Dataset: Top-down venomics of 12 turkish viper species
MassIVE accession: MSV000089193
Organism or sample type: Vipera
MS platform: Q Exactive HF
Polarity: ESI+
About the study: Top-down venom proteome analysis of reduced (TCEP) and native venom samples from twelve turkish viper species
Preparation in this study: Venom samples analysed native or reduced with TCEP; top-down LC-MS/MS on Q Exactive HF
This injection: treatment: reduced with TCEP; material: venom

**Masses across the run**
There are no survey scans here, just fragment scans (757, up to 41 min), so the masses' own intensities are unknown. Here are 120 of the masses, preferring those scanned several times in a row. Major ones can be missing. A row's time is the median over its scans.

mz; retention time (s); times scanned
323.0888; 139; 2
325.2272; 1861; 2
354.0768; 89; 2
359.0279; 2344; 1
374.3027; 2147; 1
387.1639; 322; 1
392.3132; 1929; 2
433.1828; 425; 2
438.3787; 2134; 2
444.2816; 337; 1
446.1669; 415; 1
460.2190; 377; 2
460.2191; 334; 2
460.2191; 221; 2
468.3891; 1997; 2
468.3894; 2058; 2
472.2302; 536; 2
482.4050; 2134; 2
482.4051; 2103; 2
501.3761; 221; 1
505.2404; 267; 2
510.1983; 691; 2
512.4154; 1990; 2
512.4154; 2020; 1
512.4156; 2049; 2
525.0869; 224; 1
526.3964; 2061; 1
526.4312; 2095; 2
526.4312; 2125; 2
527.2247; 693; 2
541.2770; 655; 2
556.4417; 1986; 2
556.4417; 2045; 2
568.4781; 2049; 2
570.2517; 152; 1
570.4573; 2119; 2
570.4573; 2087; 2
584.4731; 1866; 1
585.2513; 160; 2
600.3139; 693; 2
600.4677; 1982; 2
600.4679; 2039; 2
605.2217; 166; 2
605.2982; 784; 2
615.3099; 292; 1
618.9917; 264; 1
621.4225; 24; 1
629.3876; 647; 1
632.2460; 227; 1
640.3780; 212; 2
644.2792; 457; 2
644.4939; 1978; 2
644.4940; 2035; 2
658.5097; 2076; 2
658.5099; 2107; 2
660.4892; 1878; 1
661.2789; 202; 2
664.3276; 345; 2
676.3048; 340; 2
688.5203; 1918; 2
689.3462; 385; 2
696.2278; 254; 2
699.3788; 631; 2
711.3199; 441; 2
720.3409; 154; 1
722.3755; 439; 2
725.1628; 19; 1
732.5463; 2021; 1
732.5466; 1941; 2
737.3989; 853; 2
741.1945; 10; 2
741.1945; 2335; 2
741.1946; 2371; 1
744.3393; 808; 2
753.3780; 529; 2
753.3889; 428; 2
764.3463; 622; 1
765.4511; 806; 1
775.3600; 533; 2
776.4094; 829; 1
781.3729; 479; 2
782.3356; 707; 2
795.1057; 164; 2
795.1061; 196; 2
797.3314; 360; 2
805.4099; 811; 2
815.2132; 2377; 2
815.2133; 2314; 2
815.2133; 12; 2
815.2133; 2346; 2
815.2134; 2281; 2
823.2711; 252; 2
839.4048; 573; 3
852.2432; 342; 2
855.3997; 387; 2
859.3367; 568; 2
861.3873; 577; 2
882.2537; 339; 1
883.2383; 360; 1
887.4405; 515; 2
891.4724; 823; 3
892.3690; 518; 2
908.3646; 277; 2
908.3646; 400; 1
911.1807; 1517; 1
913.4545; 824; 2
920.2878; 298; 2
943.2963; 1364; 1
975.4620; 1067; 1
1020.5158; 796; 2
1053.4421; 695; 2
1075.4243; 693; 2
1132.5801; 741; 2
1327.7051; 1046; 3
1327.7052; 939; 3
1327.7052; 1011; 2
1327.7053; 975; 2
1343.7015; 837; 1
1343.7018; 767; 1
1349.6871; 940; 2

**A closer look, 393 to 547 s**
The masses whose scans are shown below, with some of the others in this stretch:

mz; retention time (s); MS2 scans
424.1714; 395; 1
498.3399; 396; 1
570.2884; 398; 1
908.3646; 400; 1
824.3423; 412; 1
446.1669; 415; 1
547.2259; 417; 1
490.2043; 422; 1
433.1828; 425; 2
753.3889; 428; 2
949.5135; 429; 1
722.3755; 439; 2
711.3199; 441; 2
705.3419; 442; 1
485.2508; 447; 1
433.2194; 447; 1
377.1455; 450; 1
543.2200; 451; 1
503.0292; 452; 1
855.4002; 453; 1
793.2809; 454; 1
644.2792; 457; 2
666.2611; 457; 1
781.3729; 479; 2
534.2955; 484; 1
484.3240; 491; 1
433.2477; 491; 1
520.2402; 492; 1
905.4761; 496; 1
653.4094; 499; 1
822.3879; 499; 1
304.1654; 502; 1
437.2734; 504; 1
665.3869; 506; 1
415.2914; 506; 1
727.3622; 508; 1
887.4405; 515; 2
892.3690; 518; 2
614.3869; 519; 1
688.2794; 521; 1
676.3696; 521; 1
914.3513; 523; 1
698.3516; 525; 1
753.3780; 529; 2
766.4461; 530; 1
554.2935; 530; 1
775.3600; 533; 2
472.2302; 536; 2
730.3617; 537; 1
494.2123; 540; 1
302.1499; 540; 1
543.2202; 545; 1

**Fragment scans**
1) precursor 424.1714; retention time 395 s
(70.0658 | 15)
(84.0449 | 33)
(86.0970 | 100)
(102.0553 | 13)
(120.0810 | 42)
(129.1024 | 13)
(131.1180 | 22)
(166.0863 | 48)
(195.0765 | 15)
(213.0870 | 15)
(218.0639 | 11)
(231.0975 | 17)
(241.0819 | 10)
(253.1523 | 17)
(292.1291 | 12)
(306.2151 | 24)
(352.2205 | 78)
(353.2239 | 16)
Precursor loses C5H8O4 to 292.1291. Ion C19H26N3O8+, likely [M+H]+ of C19H25N3O8; structure open. Estimated probability 0.75.
Possible structures for C19H25N3O8 [M+H]+ (probability): Glu-Glu-Phe, NC(CCC(=O)O)C(=O)NC(CCC(=O)O)C(=O)NC(Cc1ccccc1)C(=O)O: 0.20; NC(CCC(=O)O)C(=O)NC(CCC(=O)NC(Cc1ccccc1)C(=O)O)C(=O)O: 0.04; Phe-Glu-Glu, NC(Cc1ccccc1)C(=O)NC(CCC(=O)O)C(=O)NC(CCC(=O)O)C(=O)O: 0.04; not listed: 0.72

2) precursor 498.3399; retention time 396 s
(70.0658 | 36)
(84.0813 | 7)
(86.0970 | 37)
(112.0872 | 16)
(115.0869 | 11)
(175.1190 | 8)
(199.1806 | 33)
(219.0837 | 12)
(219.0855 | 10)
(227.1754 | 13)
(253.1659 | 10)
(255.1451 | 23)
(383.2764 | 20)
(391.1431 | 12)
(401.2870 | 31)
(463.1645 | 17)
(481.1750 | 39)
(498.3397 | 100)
Ion C23H44N7O5+, likely [M+H]+ of C23H43N7O5; structure open. Estimated probability 0.95. Class: Polypeptides.

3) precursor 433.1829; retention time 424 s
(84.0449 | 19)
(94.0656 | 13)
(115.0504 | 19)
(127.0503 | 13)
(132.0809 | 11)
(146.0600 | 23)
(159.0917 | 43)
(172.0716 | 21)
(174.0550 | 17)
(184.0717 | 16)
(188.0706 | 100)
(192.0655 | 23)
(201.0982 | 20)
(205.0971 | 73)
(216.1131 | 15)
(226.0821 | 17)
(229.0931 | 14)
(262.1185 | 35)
Ion C19H25N6O6+, likely [M+H]+ of C19H24N6O6; structure open. Estimated probability 1.00. Class: Polypeptides.

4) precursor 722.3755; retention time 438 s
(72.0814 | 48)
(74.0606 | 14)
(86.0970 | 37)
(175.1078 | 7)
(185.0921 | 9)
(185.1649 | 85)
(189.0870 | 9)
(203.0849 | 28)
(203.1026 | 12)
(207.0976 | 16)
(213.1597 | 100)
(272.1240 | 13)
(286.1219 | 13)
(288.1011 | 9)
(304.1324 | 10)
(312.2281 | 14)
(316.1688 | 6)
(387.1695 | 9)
Low-mass fragments fit 86.0970 C5H12N+, 74.0606 C3H8NO+. Commonly read as 86.0970 (leucine or isoleucine immonium), though other structures fit.

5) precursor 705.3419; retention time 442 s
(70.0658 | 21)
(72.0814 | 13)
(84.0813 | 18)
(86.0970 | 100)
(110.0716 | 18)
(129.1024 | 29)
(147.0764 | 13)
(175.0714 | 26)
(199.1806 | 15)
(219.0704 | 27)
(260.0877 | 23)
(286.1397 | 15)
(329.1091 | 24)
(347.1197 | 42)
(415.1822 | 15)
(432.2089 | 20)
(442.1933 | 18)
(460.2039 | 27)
Low-mass fragments fit 147.0764 C5H11N2O3+, 110.0716 C5H8N3+, 86.0970 C5H12N+, 84.0813 C5H10N+. Commonly read as 110.0716 (histidine immonium), 86.0970 (leucine or isoleucine immonium), 84.0813 (lysine or pipecolate immonium), though other structures fit.

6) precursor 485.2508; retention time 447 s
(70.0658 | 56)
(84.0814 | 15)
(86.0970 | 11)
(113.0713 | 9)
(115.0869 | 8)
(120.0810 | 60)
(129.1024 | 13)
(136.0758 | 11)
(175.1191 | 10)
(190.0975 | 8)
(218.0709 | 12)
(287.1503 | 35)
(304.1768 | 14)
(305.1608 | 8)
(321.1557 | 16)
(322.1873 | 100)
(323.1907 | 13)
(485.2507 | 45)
Ion formula probably C24H33N6O5+. Estimated probability 0.60.
Possible structures for C24H32N6O5 [M+H]+ (probability): Tyr-Phe-Arg, NC(N)=NCCCC(NC(=O)C(Cc1ccccc1)NC(=O)C(N)Cc1ccc(O)cc1)C(=O)O: 0.14; Phe-Tyr-Arg, NC(N)=NCCCC(NC(=O)C(Cc1ccc(O)cc1)NC(=O)C(N)Cc1ccccc1)C(=O)O: 0.11; Phe-Arg-Tyr, NC(N)=NCCCC(NC(=O)C(N)Cc1ccccc1)C(=O)NC(Cc1ccc(O)cc1)C(=O)O: 0.10; Arg-Phe-Tyr, NC(N)=NCCCC(N)C(=O)NC(Cc1ccccc1)C(=O)NC(Cc1ccc(O)cc1)C(=O)O: 0.10; Tyr-Arg-Phe, NC(N)=NCCCC(NC(=O)C(N)Cc1ccc(O)cc1)C(=O)NC(Cc1ccccc1)C(=O)O: 0.05; not listed: 0.50

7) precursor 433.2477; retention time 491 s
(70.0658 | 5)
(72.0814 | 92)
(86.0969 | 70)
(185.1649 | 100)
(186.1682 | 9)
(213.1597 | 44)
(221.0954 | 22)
Ion C19H37N4O5S+, likely [M+H]+ of C19H36N4O5S; structure open. Estimated probability 0.86. Class: Polypeptides.

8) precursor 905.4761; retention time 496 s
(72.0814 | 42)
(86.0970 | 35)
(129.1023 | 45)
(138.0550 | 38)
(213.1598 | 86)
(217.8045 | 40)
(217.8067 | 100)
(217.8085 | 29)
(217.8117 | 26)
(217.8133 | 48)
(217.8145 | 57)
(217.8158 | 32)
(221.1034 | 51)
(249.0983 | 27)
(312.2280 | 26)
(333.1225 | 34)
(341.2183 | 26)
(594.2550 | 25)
Low-mass fragments fit 138.0550 C7H8NO2+, 86.0970 C5H12N+. Commonly read as 86.0970 (leucine or isoleucine immonium), though other structures fit.

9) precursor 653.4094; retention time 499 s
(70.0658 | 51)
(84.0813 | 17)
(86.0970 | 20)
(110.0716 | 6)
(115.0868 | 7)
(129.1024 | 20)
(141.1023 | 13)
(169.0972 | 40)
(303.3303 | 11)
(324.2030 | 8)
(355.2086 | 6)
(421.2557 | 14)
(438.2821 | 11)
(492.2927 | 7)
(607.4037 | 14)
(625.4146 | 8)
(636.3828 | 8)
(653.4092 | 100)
Precursor loses NH3 to 636.3828, CO to 625.4146, CH2O2 to 607.4037. Low-mass fragments fit 169.0972 C8H13N2O2+, 141.1023 C7H13N2O+, 115.0868 C5H11N2O+, 86.0970 C5H12N+, 84.0813 C5H10N+. Commonly read as 86.0970 (leucine or isoleucine immonium), 84.0813 (lysine or pipecolate immonium), though other structures fit.

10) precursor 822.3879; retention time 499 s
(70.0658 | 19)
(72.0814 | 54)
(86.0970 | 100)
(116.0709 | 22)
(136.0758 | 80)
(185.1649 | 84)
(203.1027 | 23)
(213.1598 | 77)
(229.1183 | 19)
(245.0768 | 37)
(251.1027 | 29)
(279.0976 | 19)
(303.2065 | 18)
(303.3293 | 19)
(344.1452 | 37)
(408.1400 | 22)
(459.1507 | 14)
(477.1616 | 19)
Low-mass fragments fit 136.0758 C8H10NO+, 116.0709 C5H10NO2+, 86.0970 C5H12N+. Commonly read as 136.0758 (tyrosine immonium), 86.0970 (leucine or isoleucine immonium), though other structures fit.

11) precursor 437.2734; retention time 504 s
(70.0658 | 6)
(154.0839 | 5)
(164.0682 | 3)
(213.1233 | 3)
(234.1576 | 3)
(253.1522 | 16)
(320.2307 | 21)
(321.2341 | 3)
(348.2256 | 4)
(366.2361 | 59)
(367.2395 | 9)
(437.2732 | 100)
Ion formula probably C20H38N4NaO5+. Estimated probability 0.84.

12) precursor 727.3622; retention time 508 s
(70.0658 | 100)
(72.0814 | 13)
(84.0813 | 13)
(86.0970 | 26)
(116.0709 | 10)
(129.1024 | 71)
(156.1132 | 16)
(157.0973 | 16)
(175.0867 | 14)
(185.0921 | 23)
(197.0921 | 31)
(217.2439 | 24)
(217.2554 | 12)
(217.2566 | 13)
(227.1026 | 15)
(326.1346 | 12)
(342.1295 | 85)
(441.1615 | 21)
Low-mass fragments fit 157.0973 C7H13N2O2+, 156.1132 C7H14N3O+, 116.0709 C5H10NO2+, 86.0970 C5H12N+, 84.0813 C5H10N+. Commonly read as 86.0970 (leucine or isoleucine immonium), though other structures fit.

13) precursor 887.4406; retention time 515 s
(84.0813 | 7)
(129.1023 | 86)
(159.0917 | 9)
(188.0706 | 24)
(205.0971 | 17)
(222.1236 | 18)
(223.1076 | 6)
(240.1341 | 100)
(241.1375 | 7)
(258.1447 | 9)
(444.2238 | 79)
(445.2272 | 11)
Composition C44H59N10O10+; not identified further. Estimated probability 0.98. Class: Carboxylic acids and derivatives.

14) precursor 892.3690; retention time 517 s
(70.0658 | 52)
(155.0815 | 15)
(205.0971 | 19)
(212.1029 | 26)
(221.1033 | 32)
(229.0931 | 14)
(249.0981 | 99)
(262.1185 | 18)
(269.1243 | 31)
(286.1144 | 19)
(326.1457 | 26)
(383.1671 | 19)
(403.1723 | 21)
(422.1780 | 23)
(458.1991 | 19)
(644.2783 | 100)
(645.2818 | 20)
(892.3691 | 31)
Low-mass fragments fit 155.0815 C7H11N2O2+.

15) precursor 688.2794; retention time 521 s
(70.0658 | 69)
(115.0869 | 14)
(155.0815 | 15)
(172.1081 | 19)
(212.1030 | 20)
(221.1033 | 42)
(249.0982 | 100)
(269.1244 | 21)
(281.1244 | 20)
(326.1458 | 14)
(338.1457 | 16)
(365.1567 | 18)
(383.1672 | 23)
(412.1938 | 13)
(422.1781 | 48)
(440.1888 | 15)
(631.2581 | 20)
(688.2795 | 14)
Ion formula probably C28H38N11O10+. Estimated probability 0.65.

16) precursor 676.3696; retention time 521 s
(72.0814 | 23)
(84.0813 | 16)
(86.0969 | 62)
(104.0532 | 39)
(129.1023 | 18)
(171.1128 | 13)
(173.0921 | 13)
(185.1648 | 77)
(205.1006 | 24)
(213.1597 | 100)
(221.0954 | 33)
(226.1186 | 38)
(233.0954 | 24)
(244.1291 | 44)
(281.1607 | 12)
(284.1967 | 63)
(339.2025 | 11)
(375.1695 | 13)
Low-mass fragments fit 173.0921 C7H13N2O3+, 171.1128 C8H15N2O2+, 86.0969 C5H12N+, 84.0813 C5H10N+. Commonly read as 86.0969 (leucine or isoleucine immonium), 84.0813 (lysine or pipecolate immonium), though other structures fit.

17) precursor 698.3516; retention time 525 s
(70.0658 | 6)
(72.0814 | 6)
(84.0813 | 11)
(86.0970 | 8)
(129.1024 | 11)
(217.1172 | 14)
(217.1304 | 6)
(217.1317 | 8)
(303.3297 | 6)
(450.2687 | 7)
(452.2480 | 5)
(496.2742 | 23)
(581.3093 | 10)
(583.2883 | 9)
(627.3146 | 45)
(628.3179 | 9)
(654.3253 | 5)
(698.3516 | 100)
Low-mass fragments fit 86.0970 C5H12N+, 84.0813 C5H10N+. Commonly read as 86.0970 (leucine or isoleucine immonium), 84.0813 (lysine or pipecolate immonium), though other structures fit.

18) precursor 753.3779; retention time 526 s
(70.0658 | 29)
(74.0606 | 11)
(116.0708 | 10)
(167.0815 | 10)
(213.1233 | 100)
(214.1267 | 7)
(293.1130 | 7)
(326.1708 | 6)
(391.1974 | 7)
Low-mass fragments fit 167.0815 C8H11N2O2+, 116.0708 C5H10NO2+, 74.0606 C3H8NO+.

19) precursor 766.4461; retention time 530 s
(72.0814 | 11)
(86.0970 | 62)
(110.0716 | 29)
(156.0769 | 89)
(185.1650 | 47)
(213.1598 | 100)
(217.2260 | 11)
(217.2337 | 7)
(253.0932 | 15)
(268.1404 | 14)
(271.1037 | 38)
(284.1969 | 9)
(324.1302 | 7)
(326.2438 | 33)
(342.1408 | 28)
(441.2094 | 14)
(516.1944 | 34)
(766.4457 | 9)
Low-mass fragments fit 156.0769 C6H10N3O2+, 110.0716 C5H8N3+, 86.0970 C5H12N+. Commonly read as 110.0716 (histidine immonium), 86.0970 (leucine or isoleucine immonium), though other structures fit.

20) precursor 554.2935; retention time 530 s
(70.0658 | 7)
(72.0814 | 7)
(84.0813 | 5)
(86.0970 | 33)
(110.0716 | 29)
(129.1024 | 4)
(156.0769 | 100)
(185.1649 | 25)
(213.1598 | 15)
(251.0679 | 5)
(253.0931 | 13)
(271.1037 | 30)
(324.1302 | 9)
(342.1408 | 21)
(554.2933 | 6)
Ion formula probably C24H40N7O8+. Estimated probability 0.83.

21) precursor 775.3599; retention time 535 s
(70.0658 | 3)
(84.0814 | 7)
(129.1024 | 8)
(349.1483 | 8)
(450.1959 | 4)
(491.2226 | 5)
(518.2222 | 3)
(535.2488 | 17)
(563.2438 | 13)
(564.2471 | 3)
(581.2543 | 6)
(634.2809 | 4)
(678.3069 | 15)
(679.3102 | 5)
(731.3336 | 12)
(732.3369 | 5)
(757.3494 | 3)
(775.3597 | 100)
Precursor loses H2O to 757.3494. Low-mass fragments fit 84.0814 C5H10N+. Commonly read as 84.0814 (lysine or pipecolate immonium), though other structures fit.

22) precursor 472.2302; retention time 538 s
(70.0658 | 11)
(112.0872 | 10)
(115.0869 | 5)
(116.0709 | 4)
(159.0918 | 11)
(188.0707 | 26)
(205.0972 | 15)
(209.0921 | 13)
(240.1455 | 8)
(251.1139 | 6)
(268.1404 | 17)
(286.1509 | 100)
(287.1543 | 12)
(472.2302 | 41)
Ion C22H30N7O5+, likely [M+H]+ of C22H29N7O5; structure open. Estimated probability 1.00. Class: Carboxylic acids and derivatives.

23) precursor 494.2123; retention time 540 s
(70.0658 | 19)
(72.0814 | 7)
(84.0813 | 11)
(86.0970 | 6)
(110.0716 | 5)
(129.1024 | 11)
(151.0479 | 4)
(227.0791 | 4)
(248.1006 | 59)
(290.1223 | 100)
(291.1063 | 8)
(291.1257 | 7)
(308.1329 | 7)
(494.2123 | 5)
Appears at about the same time as scan 22, and the two masses fit one molecule, C22H29N7O5, as [M+H]+ there and [M+Na]+ here. The ion is then C22H29N7NaO5+.

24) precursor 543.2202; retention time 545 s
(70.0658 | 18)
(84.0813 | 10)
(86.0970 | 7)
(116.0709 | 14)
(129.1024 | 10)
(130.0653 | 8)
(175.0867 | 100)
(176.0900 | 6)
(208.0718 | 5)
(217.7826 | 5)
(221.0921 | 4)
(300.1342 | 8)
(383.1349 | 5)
Low-mass fragments fit 130.0653 C9H8N+, 116.0709 C5H10NO2+, 86.0970 C5H12N+, 84.0813 C5H10N+.

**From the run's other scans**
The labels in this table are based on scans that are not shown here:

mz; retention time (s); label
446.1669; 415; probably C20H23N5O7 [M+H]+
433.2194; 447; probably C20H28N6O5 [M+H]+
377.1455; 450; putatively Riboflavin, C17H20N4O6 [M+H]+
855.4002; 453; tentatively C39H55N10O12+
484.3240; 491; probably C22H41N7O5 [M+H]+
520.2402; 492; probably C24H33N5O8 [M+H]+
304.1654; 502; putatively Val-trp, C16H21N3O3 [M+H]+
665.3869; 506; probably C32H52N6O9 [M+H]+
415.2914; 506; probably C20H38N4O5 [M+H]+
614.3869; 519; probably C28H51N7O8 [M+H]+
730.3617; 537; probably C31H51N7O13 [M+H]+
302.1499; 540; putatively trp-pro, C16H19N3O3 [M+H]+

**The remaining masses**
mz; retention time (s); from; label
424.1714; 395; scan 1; probably C19H25N3O8 [M+H]+
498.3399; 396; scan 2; probably C23H43N7O5 [M+H]+
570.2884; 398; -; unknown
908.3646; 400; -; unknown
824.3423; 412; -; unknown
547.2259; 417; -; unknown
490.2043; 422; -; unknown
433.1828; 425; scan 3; probably C19H24N6O6 [M+H]+
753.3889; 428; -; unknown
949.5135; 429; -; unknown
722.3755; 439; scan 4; unknown
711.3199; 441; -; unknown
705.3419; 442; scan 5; unknown
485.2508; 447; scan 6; tentatively C24H33N6O5+
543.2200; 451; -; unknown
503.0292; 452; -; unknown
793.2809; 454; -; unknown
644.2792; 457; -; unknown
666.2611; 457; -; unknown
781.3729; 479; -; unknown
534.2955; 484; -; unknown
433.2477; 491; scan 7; probably C19H36N4O5S [M+H]+
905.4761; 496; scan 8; unknown
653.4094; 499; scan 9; unknown
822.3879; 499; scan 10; unknown
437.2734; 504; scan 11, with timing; probably [M+Na]+ of the molecule that gives 415.2914 (C20H38N4O5)
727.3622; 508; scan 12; unknown
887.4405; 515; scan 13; C44H59N10O10+
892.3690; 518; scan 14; unknown
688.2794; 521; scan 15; tentatively C28H38N11O10+
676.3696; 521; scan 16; unknown
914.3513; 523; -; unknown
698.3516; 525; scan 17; unknown
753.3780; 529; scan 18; unknown
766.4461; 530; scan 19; unknown
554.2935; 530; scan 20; tentatively C24H40N7O8+
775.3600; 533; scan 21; unknown
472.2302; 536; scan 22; probably C22H29N7O5 [M+H]+
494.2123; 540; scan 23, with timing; probably [M+Na]+ of the molecule that gives 472.2302 (C22H29N7O5)
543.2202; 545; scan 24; unknown

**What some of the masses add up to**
- At 506 s, 2 masses probably come from one molecule, C20H38N4O5: 415.2914 [M+H]+ and 437.2734 [M+Na]+.
- At 536 s, 2 masses probably come from one molecule, C22H29N7O5: 472.2302 [M+H]+ and 494.2123 [M+Na]+.